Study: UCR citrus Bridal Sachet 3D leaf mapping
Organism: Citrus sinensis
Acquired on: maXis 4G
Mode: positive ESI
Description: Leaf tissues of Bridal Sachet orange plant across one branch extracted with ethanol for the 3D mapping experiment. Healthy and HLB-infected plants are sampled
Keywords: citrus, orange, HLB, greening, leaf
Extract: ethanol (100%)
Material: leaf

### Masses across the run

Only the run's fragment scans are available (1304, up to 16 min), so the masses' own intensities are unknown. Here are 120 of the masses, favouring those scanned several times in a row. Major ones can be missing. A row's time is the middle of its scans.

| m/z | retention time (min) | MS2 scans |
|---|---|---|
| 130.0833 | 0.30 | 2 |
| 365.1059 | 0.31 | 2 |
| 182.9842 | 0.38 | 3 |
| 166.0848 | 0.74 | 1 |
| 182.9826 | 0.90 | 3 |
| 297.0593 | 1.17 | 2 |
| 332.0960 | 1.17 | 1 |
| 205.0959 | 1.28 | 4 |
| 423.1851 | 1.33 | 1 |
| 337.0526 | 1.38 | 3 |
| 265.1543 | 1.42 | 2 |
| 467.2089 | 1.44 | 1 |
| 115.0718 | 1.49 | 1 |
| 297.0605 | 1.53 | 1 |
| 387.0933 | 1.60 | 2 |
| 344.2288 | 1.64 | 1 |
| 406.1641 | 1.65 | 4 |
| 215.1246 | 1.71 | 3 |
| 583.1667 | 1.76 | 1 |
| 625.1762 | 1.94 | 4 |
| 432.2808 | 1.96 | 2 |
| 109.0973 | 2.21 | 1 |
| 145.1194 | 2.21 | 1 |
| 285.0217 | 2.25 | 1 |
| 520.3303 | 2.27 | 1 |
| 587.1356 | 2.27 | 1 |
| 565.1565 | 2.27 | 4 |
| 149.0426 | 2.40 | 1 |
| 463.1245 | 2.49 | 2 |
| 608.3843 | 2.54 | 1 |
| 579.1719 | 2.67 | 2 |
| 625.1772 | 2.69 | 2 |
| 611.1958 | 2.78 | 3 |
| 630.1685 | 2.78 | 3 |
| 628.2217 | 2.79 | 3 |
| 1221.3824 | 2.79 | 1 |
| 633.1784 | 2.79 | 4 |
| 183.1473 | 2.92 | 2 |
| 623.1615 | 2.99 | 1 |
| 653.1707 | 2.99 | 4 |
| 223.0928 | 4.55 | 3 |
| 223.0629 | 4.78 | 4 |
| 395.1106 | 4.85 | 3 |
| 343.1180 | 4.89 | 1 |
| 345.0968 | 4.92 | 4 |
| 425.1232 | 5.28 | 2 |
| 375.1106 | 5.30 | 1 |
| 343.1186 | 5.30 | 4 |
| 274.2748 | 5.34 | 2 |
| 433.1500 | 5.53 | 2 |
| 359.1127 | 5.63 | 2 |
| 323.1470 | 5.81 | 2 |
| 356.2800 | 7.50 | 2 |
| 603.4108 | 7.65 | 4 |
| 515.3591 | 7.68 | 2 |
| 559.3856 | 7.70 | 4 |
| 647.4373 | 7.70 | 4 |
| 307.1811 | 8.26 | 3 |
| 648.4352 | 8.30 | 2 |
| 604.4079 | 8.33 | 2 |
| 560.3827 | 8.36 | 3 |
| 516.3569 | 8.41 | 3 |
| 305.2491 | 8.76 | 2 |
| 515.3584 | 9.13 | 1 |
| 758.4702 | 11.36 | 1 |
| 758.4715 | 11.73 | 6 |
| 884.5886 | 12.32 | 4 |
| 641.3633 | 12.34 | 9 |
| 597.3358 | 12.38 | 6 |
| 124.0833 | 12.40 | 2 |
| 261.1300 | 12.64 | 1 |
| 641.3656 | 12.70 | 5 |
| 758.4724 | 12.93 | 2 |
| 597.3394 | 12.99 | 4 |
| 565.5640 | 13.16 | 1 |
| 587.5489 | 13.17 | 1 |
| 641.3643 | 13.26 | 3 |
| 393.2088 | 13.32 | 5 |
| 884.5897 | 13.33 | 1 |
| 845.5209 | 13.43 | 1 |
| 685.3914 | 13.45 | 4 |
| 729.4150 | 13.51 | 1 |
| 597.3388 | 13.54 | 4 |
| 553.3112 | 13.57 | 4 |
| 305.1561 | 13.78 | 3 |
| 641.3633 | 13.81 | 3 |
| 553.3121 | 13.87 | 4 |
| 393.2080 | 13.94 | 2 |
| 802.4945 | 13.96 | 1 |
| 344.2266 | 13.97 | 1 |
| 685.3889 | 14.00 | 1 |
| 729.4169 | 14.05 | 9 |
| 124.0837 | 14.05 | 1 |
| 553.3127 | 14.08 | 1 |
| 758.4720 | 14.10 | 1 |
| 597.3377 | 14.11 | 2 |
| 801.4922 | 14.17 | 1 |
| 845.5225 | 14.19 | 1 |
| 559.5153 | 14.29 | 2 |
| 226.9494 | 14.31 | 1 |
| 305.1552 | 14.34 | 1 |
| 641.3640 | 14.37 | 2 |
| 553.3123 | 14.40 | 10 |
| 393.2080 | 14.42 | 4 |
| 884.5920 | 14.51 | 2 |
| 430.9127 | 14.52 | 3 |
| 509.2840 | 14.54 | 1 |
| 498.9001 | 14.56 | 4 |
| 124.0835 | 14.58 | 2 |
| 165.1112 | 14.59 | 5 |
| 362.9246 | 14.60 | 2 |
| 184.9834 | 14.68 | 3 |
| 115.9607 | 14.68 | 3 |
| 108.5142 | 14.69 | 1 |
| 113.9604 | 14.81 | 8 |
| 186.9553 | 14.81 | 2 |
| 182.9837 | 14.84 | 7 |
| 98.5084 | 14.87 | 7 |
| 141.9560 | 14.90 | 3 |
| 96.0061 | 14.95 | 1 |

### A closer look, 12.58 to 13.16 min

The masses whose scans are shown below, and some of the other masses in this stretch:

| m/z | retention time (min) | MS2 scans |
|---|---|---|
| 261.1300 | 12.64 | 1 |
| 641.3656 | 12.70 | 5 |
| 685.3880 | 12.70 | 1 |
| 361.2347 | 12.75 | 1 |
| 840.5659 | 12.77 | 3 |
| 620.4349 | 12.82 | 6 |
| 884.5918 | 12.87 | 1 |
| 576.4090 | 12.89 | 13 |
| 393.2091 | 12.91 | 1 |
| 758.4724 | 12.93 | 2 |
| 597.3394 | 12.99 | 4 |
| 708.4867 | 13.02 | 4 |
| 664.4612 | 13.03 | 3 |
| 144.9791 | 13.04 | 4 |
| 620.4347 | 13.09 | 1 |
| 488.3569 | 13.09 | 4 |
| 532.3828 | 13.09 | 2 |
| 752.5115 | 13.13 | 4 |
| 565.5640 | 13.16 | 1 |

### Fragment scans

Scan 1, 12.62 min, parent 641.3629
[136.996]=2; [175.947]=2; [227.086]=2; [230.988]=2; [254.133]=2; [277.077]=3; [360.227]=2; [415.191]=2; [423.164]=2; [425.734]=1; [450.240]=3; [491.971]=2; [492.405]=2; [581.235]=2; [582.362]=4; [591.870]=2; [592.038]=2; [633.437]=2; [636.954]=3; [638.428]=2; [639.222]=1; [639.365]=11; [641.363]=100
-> The ion is C32H58KO10+. This ion alone may not settle the call.

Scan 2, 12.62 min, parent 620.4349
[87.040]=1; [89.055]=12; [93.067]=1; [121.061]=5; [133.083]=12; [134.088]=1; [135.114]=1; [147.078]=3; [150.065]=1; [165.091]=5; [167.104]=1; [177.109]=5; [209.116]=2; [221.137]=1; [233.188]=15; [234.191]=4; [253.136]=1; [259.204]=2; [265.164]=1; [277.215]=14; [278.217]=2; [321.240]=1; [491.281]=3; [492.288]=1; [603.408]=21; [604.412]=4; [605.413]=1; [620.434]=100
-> Tentatively Igepal CA, CC(C)(C)CC(C)(C)c1ccc(OCCOCCOCCOCCOCCOCCOCCOCCOCCO)cc1 (C32H58O10, [M+NH4]+). (p = 0.58). Likely class: Benzene and substituted derivatives.
Fragment ions: 209.116 C12H17O3+; 221.137 C10H21O5+; 259.204 C18H27O+; 265.164 C12H25O6+; 277.215 C18H29O2+; 321.240 C20H33O3+; 491.281 C24H43O10+ loss of C8H19N; 603.408 C32H59O10+ loss of NH3; 620.434 C32H62NO10+ (precursor)
Structure candidates for C32H58O10 [M+NH4]+, most likely first: 0.58 Igepal CA, CC(C)(C)CC(C)(C)c1ccc(OCCOCCOCCOCCOCCOCCOCCOCCOCCO)cc1; 0.13 CCCCCCCCc1ccc(OCCOCCOCCOCCOCCOCCOCCOCCOCCO)cc1; 0.29 something else

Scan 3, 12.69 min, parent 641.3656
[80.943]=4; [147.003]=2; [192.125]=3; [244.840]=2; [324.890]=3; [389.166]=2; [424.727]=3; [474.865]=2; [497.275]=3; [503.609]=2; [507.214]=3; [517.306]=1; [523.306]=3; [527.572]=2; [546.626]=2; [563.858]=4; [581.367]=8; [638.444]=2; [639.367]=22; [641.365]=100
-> The ion is C32H58KO10+. This ion alone may not settle the call.

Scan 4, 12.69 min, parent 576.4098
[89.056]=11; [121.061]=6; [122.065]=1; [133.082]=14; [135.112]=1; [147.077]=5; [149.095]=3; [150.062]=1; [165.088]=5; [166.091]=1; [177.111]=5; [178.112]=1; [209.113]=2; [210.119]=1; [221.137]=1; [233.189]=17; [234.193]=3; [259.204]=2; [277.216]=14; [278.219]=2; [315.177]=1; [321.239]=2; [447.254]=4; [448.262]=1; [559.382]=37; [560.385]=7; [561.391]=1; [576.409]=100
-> [M+NH4]+ of C30H54O9, probably Anapoe-X-114, CC(C)(C)CC(C)(C)c1ccc(OCCOCCOCCOCCOCCOCCOCCOCCO)cc1. (p = 0.74).
Fragment ions: 149.095 C10H13O+; 177.111 C8H17O4+ (piece *CCOCCOCCOCCO); 259.204 C18H27O+; 277.216 C18H29O2+ (piece *CCOCCOc1ccc(C(C)(C)CC(C)(C)C)cc1); 447.254 C22H39O9+ (piece *c1ccc(OCCOCCOCCOCCOCCOCCOCCOCCO)cc1); 559.382 C30H55O9+ loss of NH3; 576.409 C30H58NO9+ (precursor)
Structure candidates for C30H54O9 [M+NH4]+, most likely first: 0.74 Anapoe-X-114, CC(C)(C)CC(C)(C)c1ccc(OCCOCCOCCOCCOCCOCCOCCOCCO)cc1; 0.04 CCCCCCCCc1ccc(OCCOCCOCCOCCOCCOCCOCCOCCO)cc1; 0.22 something else

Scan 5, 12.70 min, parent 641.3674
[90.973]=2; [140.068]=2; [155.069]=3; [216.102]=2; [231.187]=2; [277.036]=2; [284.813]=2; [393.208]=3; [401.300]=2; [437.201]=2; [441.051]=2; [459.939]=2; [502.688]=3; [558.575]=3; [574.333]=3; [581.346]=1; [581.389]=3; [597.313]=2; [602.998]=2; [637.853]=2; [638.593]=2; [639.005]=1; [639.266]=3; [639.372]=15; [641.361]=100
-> The ion is C32H58KO10+. This ion alone may not settle the call.

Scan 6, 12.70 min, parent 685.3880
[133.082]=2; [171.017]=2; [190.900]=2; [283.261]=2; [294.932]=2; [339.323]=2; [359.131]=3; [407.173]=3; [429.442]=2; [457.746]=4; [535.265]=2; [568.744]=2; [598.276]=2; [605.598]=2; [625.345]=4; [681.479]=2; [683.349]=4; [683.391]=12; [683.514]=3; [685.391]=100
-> Best ion formula, uncertain: C34H62KO11+. This ion alone may not settle the call.

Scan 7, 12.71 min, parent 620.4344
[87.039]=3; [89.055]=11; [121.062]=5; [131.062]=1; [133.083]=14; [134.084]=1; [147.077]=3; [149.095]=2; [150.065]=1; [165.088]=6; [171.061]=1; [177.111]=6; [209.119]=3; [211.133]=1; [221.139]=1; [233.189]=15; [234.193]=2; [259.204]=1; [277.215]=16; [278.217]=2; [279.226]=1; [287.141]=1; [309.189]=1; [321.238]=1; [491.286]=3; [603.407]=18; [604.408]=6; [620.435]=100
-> Tentatively Igepal CA, CC(C)(C)CC(C)(C)c1ccc(OCCOCCOCCOCCOCCOCCOCCOCCOCCO)cc1 (C32H58O10, [M+NH4]+). (p = 0.58). Likely class: Benzene and substituted derivatives.
Fragment ions: 149.095 C10H13O+; 177.111 C8H17O4+; 211.133 C12H19O3+; 221.139 C10H21O5+; 259.204 C18H27O+; 277.215 C18H29O2+; 287.141 C21H19O+; 309.189 C14H29O7+; 491.286 C24H43O10+ loss of C8H19N; 603.407 C32H59O10+ loss of NH3; 620.435 C32H62NO10+ (precursor)
Structure candidates for C32H58O10 [M+NH4]+, most likely first: 0.58 Igepal CA, CC(C)(C)CC(C)(C)c1ccc(OCCOCCOCCOCCOCCOCCOCCOCCOCCO)cc1; 0.13 CCCCCCCCc1ccc(OCCOCCOCCOCCOCCOCCOCCOCCOCCO)cc1; 0.29 something else

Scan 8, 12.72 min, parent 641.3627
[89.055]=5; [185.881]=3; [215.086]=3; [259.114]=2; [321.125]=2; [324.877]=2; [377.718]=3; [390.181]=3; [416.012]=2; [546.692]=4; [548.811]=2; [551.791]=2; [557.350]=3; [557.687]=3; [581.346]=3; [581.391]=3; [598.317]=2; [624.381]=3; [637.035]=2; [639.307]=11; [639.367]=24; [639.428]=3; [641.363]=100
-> The ion is C32H58KO10+. This ion alone may not settle the call.

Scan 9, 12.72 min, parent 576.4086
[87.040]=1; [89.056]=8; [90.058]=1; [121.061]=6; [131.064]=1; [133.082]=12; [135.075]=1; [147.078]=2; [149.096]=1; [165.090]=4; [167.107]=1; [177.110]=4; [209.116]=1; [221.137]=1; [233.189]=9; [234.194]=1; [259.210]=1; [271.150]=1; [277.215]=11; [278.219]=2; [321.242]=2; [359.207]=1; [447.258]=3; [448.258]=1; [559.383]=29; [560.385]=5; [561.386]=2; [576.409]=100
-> [M+NH4]+ of C30H54O9, probably Anapoe-X-114, CC(C)(C)CC(C)(C)c1ccc(OCCOCCOCCOCCOCCOCCOCCOCCO)cc1. (p = 0.75). Likely class: Benzene and substituted derivatives.
Fragment ions: 177.110 C8H17O4+ (piece *CCOCCOCCOCCO); 209.116 C12H17O3+; 221.137 C10H21O5+ (piece *CCOCCOCCOCCOCCO); 277.215 C18H29O2+ (piece *CCOCCOc1ccc(C(C)(C)CC(C)(C)C)cc1); 447.258 C22H39O9+ (piece *c1ccc(OCCOCCOCCOCCOCCOCCOCCOCCO)cc1); 559.383 C30H55O9+ loss of NH3; 576.409 C30H58NO9+ (precursor)
Structure candidates for C30H54O9 [M+NH4]+, most likely first: 0.75 Anapoe-X-114, CC(C)(C)CC(C)(C)c1ccc(OCCOCCOCCOCCOCCOCCOCCOCCO)cc1; 0.04 CCCCCCCCc1ccc(OCCOCCOCCOCCOCCOCCOCCOCCO)cc1; 0.21 something else

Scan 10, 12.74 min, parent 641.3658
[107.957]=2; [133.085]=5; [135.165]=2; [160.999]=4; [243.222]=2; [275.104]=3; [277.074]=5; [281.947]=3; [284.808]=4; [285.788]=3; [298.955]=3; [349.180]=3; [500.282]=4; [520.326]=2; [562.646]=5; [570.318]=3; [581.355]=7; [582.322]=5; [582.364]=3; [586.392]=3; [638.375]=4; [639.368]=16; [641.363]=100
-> The ion is C32H58KO10+. This ion alone may not settle the call.

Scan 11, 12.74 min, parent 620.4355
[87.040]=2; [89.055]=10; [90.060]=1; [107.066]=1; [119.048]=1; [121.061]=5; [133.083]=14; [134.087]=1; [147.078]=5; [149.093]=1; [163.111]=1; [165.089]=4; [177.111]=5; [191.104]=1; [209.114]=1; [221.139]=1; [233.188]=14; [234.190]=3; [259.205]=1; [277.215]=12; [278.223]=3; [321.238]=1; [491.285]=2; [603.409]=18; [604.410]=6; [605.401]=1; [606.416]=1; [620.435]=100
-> Tentatively Igepal CA, CC(C)(C)CC(C)(C)c1ccc(OCCOCCOCCOCCOCCOCCOCCOCCOCCO)cc1 (C32H58O10, [M+NH4]+). (p = 0.58). Likely class: Benzene and substituted derivatives.
Fragment ions: 119.048 C8H7O+; 147.078 C10H11O+; 163.111 C11H15O+; 177.111 C8H17O4+; 221.139 C10H21O5+; 259.205 C18H27O+; 277.215 C18H29O2+; 491.285 C24H43O10+ loss of C8H19N; 603.409 C32H59O10+ loss of NH3; 620.435 C32H62NO10+ (precursor)
Structure candidates for C32H58O10 [M+NH4]+, most likely first: 0.58 Igepal CA, CC(C)(C)CC(C)(C)c1ccc(OCCOCCOCCOCCOCCOCCOCCOCCOCCO)cc1; 0.13 CCCCCCCCc1ccc(OCCOCCOCCOCCOCCOCCOCCOCCOCCO)cc1; 0.29 something else

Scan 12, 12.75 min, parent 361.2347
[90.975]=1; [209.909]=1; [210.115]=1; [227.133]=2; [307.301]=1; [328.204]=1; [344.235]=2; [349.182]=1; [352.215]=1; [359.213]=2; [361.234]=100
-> The ion is C20H34NaO4+. This ion alone may not settle the call.

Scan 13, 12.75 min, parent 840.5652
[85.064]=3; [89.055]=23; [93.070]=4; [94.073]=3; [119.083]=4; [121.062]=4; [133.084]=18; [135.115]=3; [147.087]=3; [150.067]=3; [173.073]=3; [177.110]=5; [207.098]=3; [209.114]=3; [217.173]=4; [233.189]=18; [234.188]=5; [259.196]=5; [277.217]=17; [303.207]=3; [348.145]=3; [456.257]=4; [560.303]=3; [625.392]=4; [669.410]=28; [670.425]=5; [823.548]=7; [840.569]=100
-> The ion is C42H82NO15+. A better scan would help confirm this.

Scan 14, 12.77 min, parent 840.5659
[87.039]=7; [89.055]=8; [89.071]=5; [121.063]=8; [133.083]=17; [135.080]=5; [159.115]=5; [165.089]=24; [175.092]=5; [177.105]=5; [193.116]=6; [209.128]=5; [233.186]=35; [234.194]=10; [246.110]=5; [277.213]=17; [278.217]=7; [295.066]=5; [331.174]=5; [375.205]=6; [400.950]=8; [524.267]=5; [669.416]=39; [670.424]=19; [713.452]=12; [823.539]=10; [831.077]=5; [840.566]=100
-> The ion is C42H82NO15+. A better scan would help confirm this.

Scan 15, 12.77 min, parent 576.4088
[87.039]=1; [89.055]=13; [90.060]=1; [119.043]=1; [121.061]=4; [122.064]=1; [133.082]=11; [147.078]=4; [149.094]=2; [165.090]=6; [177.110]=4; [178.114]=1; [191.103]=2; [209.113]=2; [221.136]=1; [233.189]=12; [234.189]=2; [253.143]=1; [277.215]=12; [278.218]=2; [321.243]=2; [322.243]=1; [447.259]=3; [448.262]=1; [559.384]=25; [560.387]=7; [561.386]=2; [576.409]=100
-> [M+NH4]+ of C30H54O9, probably Anapoe-X-114, CC(C)(C)CC(C)(C)c1ccc(OCCOCCOCCOCCOCCOCCOCCOCCO)cc1. (p = 0.74). Likely class: Benzene and substituted derivatives.
Fragment ions: 177.110 C8H17O4+ (piece *CCOCCOCCOCCO); 221.136 C10H21O5+ (piece *CCOCCOCCOCCOCCO); 277.215 C18H29O2+ (piece *CCOCCOc1ccc(C(C)(C)CC(C)(C)C)cc1); 447.259 C22H39O9+ (piece *c1ccc(OCCOCCOCCOCCOCCOCCOCCOCCO)cc1); 559.384 C30H55O9+ loss of NH3; 576.409 C30H58NO9+ (precursor)
Structure candidates for C30H54O9 [M+NH4]+, most likely first: 0.74 Anapoe-X-114, CC(C)(C)CC(C)(C)c1ccc(OCCOCCOCCOCCOCCOCCOCCOCCO)cc1; 0.04 CCCCCCCCc1ccc(OCCOCCOCCOCCOCCOCCOCCOCCO)cc1; 0.22 something else

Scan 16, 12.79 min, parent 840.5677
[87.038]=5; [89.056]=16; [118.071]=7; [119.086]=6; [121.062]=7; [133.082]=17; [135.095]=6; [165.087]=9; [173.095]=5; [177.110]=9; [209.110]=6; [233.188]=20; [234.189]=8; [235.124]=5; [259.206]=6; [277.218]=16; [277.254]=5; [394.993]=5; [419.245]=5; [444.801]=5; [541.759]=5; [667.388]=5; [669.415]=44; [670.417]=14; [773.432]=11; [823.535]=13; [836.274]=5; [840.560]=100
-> Best ion formula, uncertain: C42H82NO15+. A better scan would help confirm this.

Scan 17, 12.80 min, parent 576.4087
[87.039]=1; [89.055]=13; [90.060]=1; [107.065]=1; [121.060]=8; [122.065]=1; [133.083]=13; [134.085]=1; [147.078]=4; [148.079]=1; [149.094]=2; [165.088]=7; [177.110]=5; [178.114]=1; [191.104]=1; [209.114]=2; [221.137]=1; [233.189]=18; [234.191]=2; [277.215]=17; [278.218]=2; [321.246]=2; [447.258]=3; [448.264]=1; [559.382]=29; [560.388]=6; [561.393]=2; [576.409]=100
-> [M+NH4]+ of C30H54O9, probably Anapoe-X-114, CC(C)(C)CC(C)(C)c1ccc(OCCOCCOCCOCCOCCOCCOCCOCCO)cc1. (p = 0.74).
Fragment ions: 149.094 C10H13O+; 177.110 C8H17O4+ (piece *CCOCCOCCOCCO); 209.114 C12H17O3+; 221.137 C10H21O5+ (piece *CCOCCOCCOCCOCCO); 277.215 C18H29O2+ (piece *CCOCCOc1ccc(C(C)(C)CC(C)(C)C)cc1); 447.258 C22H39O9+ (piece *c1ccc(OCCOCCOCCOCCOCCOCCOCCOCCO)cc1); 559.382 C30H55O9+ loss of NH3; 576.409 C30H58NO9+ (precursor)
Structure candidates for C30H54O9 [M+NH4]+, most likely first: 0.74 Anapoe-X-114, CC(C)(C)CC(C)(C)c1ccc(OCCOCCOCCOCCOCCOCCOCCOCCO)cc1; 0.04 CCCCCCCCc1ccc(OCCOCCOCCOCCOCCOCCOCCOCCO)cc1; 0.22 something else

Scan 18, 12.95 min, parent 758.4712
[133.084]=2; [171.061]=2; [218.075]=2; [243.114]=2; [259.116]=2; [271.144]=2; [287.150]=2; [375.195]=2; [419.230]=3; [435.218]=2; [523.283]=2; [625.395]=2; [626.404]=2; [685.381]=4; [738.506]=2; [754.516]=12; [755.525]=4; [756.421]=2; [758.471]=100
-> The ion is C32H72NO18+. This ion alone may not settle the call.

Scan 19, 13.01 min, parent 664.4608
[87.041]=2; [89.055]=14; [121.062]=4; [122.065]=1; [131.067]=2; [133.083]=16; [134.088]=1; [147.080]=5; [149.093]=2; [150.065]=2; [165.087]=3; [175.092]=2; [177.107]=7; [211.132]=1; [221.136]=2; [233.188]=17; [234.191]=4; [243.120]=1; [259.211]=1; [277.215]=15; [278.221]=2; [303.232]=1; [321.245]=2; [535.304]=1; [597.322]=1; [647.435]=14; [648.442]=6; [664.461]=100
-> Best ion formula, uncertain: C34H66NO11+. This ion alone may not settle the call. (p = 0.75).
Fragment ions: 147.080 C10H11O+; 211.132 C12H19O3+; 221.136 C10H21O5+; 243.120 C12H19O5+; 277.215 C18H29O2+; 303.232 C20H31O2+; 647.435 C34H63O11+ loss of NH3; 664.461 C34H66NO11+ (precursor)

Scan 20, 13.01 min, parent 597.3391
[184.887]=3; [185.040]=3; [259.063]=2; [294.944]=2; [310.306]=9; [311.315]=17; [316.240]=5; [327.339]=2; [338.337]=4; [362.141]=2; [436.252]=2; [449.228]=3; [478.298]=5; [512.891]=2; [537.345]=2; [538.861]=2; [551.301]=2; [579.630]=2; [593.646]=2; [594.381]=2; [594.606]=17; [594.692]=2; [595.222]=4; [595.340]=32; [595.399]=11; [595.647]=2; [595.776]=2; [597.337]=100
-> The ion is C30H54KO9+. This ion alone may not settle the call.

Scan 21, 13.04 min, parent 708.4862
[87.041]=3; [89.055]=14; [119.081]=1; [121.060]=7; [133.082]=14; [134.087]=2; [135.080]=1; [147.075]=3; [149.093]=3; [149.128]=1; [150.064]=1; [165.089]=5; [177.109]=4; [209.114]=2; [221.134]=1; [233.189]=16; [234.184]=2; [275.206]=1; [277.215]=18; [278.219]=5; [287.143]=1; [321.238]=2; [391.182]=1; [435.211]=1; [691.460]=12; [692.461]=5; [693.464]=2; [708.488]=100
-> The ion is C36H70NO12+. A better scan would help confirm this.

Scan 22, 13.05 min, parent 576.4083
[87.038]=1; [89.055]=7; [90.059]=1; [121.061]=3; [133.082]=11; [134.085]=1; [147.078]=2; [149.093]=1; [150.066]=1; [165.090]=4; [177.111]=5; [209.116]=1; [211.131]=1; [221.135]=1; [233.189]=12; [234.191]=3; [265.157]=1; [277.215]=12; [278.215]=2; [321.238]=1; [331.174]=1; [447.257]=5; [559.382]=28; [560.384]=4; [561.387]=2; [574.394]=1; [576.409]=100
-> [M+NH4]+ of C30H54O9, probably Anapoe-X-114, CC(C)(C)CC(C)(C)c1ccc(OCCOCCOCCOCCOCCOCCOCCOCCO)cc1. (p = 0.75). Likely class: Benzene and substituted derivatives.
Fragment ions: 147.078 C10H11O+; 177.111 C8H17O4+ (piece *CCOCCOCCOCCO); 277.215 C18H29O2+ (piece *CCOCCOc1ccc(C(C)(C)CC(C)(C)C)cc1); 447.257 C22H39O9+ (piece *c1ccc(OCCOCCOCCOCCOCCOCCOCCOCCO)cc1); 559.382 C30H55O9+ loss of NH3; 576.409 C30H58NO9+ (precursor)
Structure candidates for C30H54O9 [M+NH4]+, most likely first: 0.75 Anapoe-X-114, CC(C)(C)CC(C)(C)c1ccc(OCCOCCOCCOCCOCCOCCOCCOCCO)cc1; 0.04 CCCCCCCCc1ccc(OCCOCCOCCOCCOCCOCCOCCOCCO)cc1; 0.21 something else

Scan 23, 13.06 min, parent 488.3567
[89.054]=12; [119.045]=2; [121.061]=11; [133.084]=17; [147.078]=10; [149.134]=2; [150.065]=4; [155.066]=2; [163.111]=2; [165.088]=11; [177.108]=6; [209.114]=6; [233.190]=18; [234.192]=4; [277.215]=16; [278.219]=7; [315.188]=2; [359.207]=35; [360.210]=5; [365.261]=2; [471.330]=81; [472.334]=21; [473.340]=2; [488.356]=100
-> [M+NH4]+ of C26H46O7, probably CC(C)(C)CC(C)(C)c1ccc(OCCOCCOCCOCCOCCOCCO)cc1. A better scan would help confirm this. (p = 0.73).
Fragment ions: 359.207 C18H31O7+ (piece *c1ccc(OCCOCCOCCOCCOCCOCCO)cc1); 471.330 C26H47O7+ loss of NH3; 488.356 C26H50NO7+ (precursor)
Structure candidates for C26H46O7 [M+NH4]+, most likely first: 0.73 CC(C)(C)CC(C)(C)c1ccc(OCCOCCOCCOCCOCCOCCO)cc1; 0.27 something else

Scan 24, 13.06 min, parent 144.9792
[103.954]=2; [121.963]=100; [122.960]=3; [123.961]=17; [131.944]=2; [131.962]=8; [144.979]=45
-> Reads as inorganic or metal-containing ion. A better scan would help confirm this. (p = 0.74)

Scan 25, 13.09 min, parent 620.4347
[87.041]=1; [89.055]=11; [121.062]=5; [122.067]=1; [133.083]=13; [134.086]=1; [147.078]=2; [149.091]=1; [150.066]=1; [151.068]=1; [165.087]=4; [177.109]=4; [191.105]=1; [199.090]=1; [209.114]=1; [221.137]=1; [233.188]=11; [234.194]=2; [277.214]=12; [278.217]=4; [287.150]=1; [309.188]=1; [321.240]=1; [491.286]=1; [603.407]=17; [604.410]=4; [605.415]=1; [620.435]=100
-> The ion is C32H62NO10+. A better scan would help confirm this.

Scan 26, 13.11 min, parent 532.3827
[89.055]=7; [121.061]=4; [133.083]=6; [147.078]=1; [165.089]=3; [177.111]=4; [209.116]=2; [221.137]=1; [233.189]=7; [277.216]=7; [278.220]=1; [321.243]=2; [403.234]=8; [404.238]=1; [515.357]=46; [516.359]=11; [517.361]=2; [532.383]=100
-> [M+NH4]+ of C28H50O8, probably CC(C)(C)CC(C)(C)c1ccc(OCCOCCOCCOCCOCCOCCOCCO)cc1. (p = 0.76).
Fragment ions: 209.116 C12H17O3+; 277.216 C18H29O2+ (piece *CCOCCOc1ccc(C(C)(C)CC(C)(C)C)cc1); 403.234 C20H35O8+ (piece *c1ccc(OCCOCCOCCOCCOCCOCCOCCO)cc1); 515.357 C28H51O8+ loss of NH3; 532.383 C28H54NO8+ (precursor)
Structure candidates for C28H50O8 [M+NH4]+, most likely first: 0.76 CC(C)(C)CC(C)(C)c1ccc(OCCOCCOCCOCCOCCOCCOCCO)cc1; 0.04 CCCCCC(C)(C)c1ccc(OCCOCCOCCOCCOCCOCCOCCO)cc1; 0.20 something else

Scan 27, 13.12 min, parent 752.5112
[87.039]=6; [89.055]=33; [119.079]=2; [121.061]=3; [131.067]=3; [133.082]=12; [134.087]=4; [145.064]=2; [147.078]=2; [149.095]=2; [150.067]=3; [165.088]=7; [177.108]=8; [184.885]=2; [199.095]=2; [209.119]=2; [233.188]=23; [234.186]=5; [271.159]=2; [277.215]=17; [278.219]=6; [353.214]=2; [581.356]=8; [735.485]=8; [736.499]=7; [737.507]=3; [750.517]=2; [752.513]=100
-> The ion is C38H74NO13+. A better scan would help confirm this.

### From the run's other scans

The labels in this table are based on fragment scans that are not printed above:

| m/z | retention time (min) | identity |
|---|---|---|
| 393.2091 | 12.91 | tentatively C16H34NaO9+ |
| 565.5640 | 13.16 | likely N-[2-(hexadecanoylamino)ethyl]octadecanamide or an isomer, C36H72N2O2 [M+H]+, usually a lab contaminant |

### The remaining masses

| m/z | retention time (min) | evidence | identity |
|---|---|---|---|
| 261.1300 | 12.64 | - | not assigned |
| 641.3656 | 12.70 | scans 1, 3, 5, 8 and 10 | probably C32H58KO10+, in a PEG-type series, so probably a contaminant |
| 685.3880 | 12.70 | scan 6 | tentatively C34H62KO11+, in a PEG-type series, so probably a contaminant |
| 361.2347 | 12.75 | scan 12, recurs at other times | probably C20H34NaO4+ (perhaps background, or a peak's tail) |
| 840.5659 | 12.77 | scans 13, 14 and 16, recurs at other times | probably C42H82NO15+ (perhaps background, or a peak's tail) |
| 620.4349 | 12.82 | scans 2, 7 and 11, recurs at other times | tentatively Igepal CA, C32H58O10 [M+NH4]+, usually a lab contaminant (perhaps background, or a peak's tail) |
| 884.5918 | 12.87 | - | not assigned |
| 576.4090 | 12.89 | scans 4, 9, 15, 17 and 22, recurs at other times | likely Anapoe-X-114, C30H54O9 [M+NH4]+, usually a lab contaminant (perhaps background, or a peak's tail) |
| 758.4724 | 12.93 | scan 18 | probably C32H72NO18+ |
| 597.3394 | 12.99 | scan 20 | probably C30H54KO9+, in a PEG-type series, so probably a contaminant |
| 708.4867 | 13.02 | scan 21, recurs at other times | probably C36H70NO12+ (perhaps background, or a peak's tail) |
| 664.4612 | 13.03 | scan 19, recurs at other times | tentatively C34H66NO11+ (perhaps background, or a peak's tail) |
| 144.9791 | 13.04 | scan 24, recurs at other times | probably an inorganic or metal-containing ion (perhaps background, or a peak's tail) |
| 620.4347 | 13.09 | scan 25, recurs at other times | probably C32H62NO10+ (perhaps background, or a peak's tail) |
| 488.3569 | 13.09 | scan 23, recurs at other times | likely CC(C)(C)CC(C)(C)c1ccc(OCCOCCOCCOCCOCCOCCO)cc1, C26H46O7 [M+NH4]+, usually a lab contaminant (perhaps background, or a peak's tail) |
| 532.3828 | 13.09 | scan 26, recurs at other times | likely CC(C)(C)CC(C)(C)c1ccc(OCCOCCOCCOCCOCCOCCOCCO)cc1, C28H50O8 [M+NH4]+, usually a lab contaminant (perhaps background, or a peak's tail) |
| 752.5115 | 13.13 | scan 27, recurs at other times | probably C38H74NO13+ (perhaps background, or a peak's tail) |